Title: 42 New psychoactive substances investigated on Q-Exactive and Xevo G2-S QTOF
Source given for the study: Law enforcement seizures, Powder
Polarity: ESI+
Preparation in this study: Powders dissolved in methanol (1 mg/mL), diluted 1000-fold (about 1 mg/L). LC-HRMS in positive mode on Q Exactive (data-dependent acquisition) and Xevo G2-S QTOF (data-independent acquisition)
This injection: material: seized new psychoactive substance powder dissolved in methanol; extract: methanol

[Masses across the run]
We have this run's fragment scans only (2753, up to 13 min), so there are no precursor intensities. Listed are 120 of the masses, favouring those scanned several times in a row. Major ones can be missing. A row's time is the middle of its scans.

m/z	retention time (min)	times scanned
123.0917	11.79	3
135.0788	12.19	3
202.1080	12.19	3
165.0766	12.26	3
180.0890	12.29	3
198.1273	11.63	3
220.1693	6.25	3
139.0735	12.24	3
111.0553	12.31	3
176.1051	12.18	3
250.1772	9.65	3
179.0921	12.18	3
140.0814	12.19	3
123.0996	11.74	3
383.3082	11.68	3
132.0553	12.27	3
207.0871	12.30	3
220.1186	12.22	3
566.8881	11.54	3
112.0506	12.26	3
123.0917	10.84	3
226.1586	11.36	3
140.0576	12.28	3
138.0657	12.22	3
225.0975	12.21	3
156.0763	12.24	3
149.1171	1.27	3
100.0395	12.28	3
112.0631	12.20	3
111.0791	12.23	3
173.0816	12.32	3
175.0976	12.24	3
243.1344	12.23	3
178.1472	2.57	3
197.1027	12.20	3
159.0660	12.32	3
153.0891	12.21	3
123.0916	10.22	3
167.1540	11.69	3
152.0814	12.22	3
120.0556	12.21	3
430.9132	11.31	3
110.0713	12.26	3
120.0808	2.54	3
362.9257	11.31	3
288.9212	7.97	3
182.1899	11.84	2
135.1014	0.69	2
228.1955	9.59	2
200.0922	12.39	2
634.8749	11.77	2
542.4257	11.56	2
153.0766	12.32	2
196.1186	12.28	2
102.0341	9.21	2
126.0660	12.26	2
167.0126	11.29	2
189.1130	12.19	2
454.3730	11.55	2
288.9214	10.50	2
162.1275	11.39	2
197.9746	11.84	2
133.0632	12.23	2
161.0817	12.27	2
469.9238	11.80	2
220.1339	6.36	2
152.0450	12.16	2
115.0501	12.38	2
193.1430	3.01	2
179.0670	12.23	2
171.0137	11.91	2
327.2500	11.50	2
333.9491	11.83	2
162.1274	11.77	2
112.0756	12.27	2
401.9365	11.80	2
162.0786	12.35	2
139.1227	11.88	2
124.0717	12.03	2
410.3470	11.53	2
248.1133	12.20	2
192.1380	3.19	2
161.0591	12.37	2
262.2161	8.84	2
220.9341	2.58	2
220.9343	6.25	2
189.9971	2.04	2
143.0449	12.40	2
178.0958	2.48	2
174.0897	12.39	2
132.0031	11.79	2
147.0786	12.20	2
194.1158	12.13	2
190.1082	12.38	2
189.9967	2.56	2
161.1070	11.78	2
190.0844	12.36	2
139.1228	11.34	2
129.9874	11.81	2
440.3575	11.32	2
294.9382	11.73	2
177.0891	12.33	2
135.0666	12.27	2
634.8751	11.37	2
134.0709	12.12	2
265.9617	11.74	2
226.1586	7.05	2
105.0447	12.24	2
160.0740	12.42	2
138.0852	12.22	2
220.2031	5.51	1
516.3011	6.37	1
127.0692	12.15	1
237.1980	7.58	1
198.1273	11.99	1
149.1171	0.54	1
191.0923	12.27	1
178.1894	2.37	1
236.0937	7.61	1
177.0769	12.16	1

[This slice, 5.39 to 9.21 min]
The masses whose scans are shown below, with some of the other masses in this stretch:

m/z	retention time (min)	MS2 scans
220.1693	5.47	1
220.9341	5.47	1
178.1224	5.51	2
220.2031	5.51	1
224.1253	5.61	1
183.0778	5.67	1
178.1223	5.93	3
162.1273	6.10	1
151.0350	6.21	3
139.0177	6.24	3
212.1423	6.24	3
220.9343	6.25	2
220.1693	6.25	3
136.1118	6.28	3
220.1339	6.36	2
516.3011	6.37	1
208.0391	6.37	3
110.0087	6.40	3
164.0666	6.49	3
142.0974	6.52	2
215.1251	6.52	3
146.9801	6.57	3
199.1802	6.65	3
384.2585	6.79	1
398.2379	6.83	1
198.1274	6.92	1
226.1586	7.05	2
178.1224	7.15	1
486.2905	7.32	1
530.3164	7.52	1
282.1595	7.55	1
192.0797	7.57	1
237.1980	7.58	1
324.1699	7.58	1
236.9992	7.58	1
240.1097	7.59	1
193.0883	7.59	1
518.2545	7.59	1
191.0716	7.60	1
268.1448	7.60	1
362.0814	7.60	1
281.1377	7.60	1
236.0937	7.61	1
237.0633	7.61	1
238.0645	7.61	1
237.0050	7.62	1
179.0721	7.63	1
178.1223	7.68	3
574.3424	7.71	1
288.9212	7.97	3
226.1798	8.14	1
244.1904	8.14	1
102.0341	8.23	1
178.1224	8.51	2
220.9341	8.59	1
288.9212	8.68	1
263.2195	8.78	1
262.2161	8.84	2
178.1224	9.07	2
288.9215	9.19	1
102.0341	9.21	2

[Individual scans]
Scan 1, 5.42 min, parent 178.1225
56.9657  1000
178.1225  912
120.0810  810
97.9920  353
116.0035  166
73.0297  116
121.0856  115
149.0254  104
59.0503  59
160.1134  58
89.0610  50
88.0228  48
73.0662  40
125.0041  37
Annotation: Ion formula probably C11H16NO+.

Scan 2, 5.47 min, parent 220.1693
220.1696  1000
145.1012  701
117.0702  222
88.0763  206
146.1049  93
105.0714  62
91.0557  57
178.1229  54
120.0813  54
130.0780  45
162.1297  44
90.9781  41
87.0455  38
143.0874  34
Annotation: Likely formula C14H21NO ([M+H]+, ion C14H22NO+).
Assigned peaks:
- m/z 220.1696 precursor
- m/z 178.1229 C11H16NO+ loss of C3H6
- m/z 162.1297 C11H16N+ loss of C3H6O
- m/z 145.1012 C11H13+ loss of C3H9NO
- m/z 143.0874 C11H11+
- m/z 120.0813 C8H10N+ loss of C6H12O
- m/z 117.0702 C9H9+ loss of C5H13NO
- m/z 105.0714 C8H9+ loss of C6H13NO
- m/z 91.0557 C7H7+ loss of C7H15NO
- m/z 88.0763 C4H10NO+ loss of C10H12

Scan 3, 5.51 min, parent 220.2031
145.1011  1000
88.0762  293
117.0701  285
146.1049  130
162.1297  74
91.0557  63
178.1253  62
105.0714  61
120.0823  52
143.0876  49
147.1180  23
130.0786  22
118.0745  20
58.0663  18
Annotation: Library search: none. No formula scored well. Fragments with one fitting formula: 88.0762 C4H10NO+.

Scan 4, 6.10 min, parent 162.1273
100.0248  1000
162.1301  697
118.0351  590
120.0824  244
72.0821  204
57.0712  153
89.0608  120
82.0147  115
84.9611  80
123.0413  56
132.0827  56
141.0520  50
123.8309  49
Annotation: Ion formula probably C11H16N+. Possibly formed in the source. Much of the strong signal is not assigned to this ion.

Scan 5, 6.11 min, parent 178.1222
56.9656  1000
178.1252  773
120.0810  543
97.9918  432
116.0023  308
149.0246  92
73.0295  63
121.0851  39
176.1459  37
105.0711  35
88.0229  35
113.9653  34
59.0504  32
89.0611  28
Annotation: Ion formula probably C11H16NO+. Much of the strong signal is not assigned to this ion.

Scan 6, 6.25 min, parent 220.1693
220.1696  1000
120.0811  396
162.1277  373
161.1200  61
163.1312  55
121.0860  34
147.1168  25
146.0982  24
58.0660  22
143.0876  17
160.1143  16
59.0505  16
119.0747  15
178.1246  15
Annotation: [M+H]+ of C14H21NO; a weak lead is 5-methyl-2-(4-propan-2-ylphenyl)morpholine, CC1COC(c2ccc(C(C)C)cc2)CN1 or something close to it.
Candidates for C14H21NO [M+H]+, with the chance of each:
- 5-methyl-2-(4-propan-2-ylphenyl)morpholine, CC1COC(c2ccc(C(C)C)cc2)CN1, p=41%
- 2,2-dimethyl-5-(4-propan-2-ylphenyl)-1,3-oxazolidine, CC(C)c1ccc(C2CNC(C)(C)O2)cc1, p=4%
- other, p=55%
Assigned peaks:
- m/z 220.1696 precursor
- m/z 162.1277 C11H16N+ loss of C3H6O
- m/z 147.1168 C11H15+ loss of C3H7NO
- m/z 146.0982 C10H12N+ loss of C4H10O
- m/z 143.0876 C11H11+
- m/z 120.0811 C8H10N+ loss of C6H12O
- m/z 59.0505 C3H7O+ loss of C11H15N
- m/z 58.0660 C3H8N+ loss of C11H14O

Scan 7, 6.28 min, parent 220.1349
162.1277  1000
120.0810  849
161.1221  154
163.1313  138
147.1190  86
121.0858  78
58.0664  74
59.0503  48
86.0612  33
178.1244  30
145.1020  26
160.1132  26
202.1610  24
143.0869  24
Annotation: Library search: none. Formula candidates: C13H18NO2+ 0.42. Fragments with one fitting formula: 58.0664 C3H8N+.

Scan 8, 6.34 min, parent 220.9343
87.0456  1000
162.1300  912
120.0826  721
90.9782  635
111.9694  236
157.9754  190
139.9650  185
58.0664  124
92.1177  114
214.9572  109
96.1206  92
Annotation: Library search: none. No formula scored well.

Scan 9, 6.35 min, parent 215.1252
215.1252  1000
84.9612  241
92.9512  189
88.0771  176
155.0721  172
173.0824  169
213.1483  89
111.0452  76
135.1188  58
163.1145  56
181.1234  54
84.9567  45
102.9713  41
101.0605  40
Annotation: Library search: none. No formula scored well. Fragments with one fitting formula: 135.1188 C10H15+.

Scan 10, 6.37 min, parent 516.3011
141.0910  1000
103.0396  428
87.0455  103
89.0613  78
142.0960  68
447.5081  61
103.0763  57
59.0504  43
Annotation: Likely formula C22H42O12 ([M+NH4]+, ion C22H46NO12+). A better scan would help confirm this.
Assigned peaks:
- m/z 141.0910 C8H13O2+
- m/z 103.0763 C5H11O2+
- m/z 103.0396 C4H7O3+
- m/z 89.0613 C4H9O2+
- m/z 87.0455 C4H7O2+
- m/z 59.0504 C3H7O+

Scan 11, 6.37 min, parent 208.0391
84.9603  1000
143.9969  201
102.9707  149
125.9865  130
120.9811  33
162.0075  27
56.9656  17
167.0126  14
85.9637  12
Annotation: Likely calcium adduct ion: CaC7H10N3O2+.

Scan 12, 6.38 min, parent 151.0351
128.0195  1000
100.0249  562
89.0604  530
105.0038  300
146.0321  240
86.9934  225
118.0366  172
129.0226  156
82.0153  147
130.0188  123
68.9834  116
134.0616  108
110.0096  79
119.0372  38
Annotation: Likely magnesium adduct ion: MgC5H7N2O2+.

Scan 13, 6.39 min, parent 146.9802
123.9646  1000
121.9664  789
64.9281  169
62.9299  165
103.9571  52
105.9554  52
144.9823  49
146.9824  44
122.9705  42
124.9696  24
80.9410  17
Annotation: Likely inorganic or metal-containing ion.

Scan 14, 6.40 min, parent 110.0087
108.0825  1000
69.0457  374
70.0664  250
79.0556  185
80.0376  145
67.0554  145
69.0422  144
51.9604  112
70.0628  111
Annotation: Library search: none. No formula scored well.

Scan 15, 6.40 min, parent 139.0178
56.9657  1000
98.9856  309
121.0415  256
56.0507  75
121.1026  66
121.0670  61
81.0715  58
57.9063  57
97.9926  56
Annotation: Likely calcium adduct ion: CaC4H7N2O+. A better scan would help confirm this.

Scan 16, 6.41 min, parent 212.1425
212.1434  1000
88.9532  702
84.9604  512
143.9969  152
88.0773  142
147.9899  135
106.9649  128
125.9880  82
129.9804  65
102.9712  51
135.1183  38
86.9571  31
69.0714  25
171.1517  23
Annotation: Ion formula probably C13H19NNa+. This ion alone may not settle the call. Much of the strong signal is not assigned to this ion.

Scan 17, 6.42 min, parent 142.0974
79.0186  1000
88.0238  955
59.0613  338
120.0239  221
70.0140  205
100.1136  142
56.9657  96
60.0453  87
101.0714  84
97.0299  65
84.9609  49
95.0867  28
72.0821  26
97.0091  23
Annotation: Likely formula C6H11N3O ([M+H]+, ion C6H12N3O+). Much of the strong signal is not assigned to this ion.

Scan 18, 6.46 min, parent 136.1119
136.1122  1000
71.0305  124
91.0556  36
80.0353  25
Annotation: Composition C9H14N+; not identified further.

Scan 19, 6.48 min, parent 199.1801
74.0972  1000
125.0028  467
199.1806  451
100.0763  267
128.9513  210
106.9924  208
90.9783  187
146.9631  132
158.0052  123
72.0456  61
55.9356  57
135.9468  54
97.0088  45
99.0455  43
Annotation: Likely formula C11H22N2O ([M+H]+, ion C11H23N2O+).

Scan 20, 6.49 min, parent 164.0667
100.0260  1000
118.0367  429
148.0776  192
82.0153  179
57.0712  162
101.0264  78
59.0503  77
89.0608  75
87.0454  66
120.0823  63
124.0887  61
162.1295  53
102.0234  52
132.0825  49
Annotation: Likely magnesium adduct ion: MgC6H10N3O+.

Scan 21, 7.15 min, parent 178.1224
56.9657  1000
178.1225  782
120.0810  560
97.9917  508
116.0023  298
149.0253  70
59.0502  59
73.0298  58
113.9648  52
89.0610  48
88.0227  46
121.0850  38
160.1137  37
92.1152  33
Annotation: Ion formula probably C11H16NO+. Much of the strong signal is not assigned to this ion.

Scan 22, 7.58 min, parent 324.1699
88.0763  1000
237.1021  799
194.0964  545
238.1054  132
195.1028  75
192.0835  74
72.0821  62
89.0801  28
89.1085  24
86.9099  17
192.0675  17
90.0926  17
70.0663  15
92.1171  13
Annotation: Likely formula C19H21N3O2 ([M+H]+, ion C19H22N3O2+).
Assigned peaks:
- m/z 237.1021 C15H13N2O+ loss of C4H9NO
- m/z 194.0964 C14H12N+ loss of C5H10N2O2
- m/z 88.0763 C4H10NO+
- m/z 72.0821 C4H10N+

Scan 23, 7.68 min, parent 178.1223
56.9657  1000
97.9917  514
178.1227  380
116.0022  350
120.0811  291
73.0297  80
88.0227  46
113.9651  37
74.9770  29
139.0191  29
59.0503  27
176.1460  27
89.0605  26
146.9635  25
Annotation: Ion formula probably C11H16NO+. Much of the strong signal is not assigned to this ion.

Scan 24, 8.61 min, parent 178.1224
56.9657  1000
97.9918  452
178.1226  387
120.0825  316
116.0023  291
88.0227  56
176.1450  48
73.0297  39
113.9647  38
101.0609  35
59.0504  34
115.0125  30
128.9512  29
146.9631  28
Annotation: Ion formula probably C11H16NO+. Much of the strong signal is not assigned to this ion.

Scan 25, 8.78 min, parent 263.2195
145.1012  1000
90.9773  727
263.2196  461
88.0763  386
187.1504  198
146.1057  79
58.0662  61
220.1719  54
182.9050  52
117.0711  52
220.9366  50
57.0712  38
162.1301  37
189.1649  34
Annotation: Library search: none. No formula scored well. Fragments with one fitting formula: 58.0662 C3H8N+.

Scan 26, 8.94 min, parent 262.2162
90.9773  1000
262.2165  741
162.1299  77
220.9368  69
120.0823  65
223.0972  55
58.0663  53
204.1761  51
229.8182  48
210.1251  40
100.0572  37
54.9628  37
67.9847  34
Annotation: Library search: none. No formula scored well. Fragments with one fitting formula: 120.0823 C8H10N+, 58.0663 C3H8N+.

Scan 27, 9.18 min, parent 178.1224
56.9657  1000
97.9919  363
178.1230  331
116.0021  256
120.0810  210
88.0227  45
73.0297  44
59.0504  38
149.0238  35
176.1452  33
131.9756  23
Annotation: Ion formula probably C11H16NO+. Much of the strong signal is not assigned to this ion.

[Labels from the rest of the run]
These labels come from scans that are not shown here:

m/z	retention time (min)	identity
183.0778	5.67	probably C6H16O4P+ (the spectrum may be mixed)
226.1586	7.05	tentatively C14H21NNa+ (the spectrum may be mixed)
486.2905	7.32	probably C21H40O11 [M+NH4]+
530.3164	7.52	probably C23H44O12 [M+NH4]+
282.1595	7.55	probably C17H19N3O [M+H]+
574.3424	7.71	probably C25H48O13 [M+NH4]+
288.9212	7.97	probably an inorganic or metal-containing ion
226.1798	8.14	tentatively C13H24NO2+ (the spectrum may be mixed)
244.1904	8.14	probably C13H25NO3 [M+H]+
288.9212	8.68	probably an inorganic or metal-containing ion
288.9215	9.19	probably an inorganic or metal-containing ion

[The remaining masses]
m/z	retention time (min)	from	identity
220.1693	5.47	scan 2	probably C14H21NO [M+H]+
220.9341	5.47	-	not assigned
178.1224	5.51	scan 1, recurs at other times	tentatively C11H16NO+ (perhaps background, or a peak's tail)
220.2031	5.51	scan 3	not assigned
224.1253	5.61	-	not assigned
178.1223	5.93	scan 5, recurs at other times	tentatively C11H16NO+ (the spectrum may be mixed) (perhaps background, or a peak's tail)
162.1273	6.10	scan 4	tentatively C11H16N+ (the spectrum may be mixed)
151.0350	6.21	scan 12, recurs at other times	probably a magnesium adduct ion (perhaps background, or a peak's tail)
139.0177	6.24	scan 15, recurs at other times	probably a calcium adduct ion (perhaps background, or a peak's tail)
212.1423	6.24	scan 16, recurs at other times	tentatively C13H19NNa+ (the spectrum may be mixed) (perhaps background, or a peak's tail)
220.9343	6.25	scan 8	not assigned
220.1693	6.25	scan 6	tentatively 5-methyl-2-(4-propan-2-ylphenyl)morpholine or an isomer, C14H21NO [M+H]+
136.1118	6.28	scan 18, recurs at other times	probably C9H14N+ (perhaps background, or a peak's tail)
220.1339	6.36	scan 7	not assigned
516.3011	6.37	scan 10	probably C22H42O12 [M+NH4]+
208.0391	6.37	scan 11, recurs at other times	probably a calcium adduct ion (perhaps background, or a peak's tail)
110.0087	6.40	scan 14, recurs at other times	not assigned (perhaps background, or a peak's tail)
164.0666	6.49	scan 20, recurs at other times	probably a magnesium adduct ion (perhaps background, or a peak's tail)
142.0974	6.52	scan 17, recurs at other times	probably C6H11N3O [M+H]+ (the spectrum may be mixed) (perhaps background, or a peak's tail)
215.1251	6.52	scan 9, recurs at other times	not assigned (perhaps background, or a peak's tail)
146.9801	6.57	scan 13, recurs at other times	probably an inorganic or metal-containing ion (perhaps background, or a peak's tail)
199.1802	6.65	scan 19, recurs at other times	probably C11H22N2O [M+H]+ (perhaps background, or a peak's tail)
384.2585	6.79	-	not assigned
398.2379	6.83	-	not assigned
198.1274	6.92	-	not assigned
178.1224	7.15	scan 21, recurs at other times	tentatively C11H16NO+ (the spectrum may be mixed) (perhaps background, or a peak's tail)
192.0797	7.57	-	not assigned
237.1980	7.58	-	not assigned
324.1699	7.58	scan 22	probably C19H21N3O2 [M+H]+
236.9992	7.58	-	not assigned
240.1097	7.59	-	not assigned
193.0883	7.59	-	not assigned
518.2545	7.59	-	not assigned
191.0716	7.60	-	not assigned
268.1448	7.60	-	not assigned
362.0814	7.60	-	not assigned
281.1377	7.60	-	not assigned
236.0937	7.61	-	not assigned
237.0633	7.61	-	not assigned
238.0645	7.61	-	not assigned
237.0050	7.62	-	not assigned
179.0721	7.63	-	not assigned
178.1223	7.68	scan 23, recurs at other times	tentatively C11H16NO+ (the spectrum may be mixed) (perhaps background, or a peak's tail)
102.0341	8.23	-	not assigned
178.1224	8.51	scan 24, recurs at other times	tentatively C11H16NO+ (the spectrum may be mixed) (perhaps background, or a peak's tail)
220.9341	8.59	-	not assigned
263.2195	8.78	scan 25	not assigned
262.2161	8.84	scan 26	not assigned
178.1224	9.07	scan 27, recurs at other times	tentatively C11H16NO+ (the spectrum may be mixed) (perhaps background, or a peak's tail)
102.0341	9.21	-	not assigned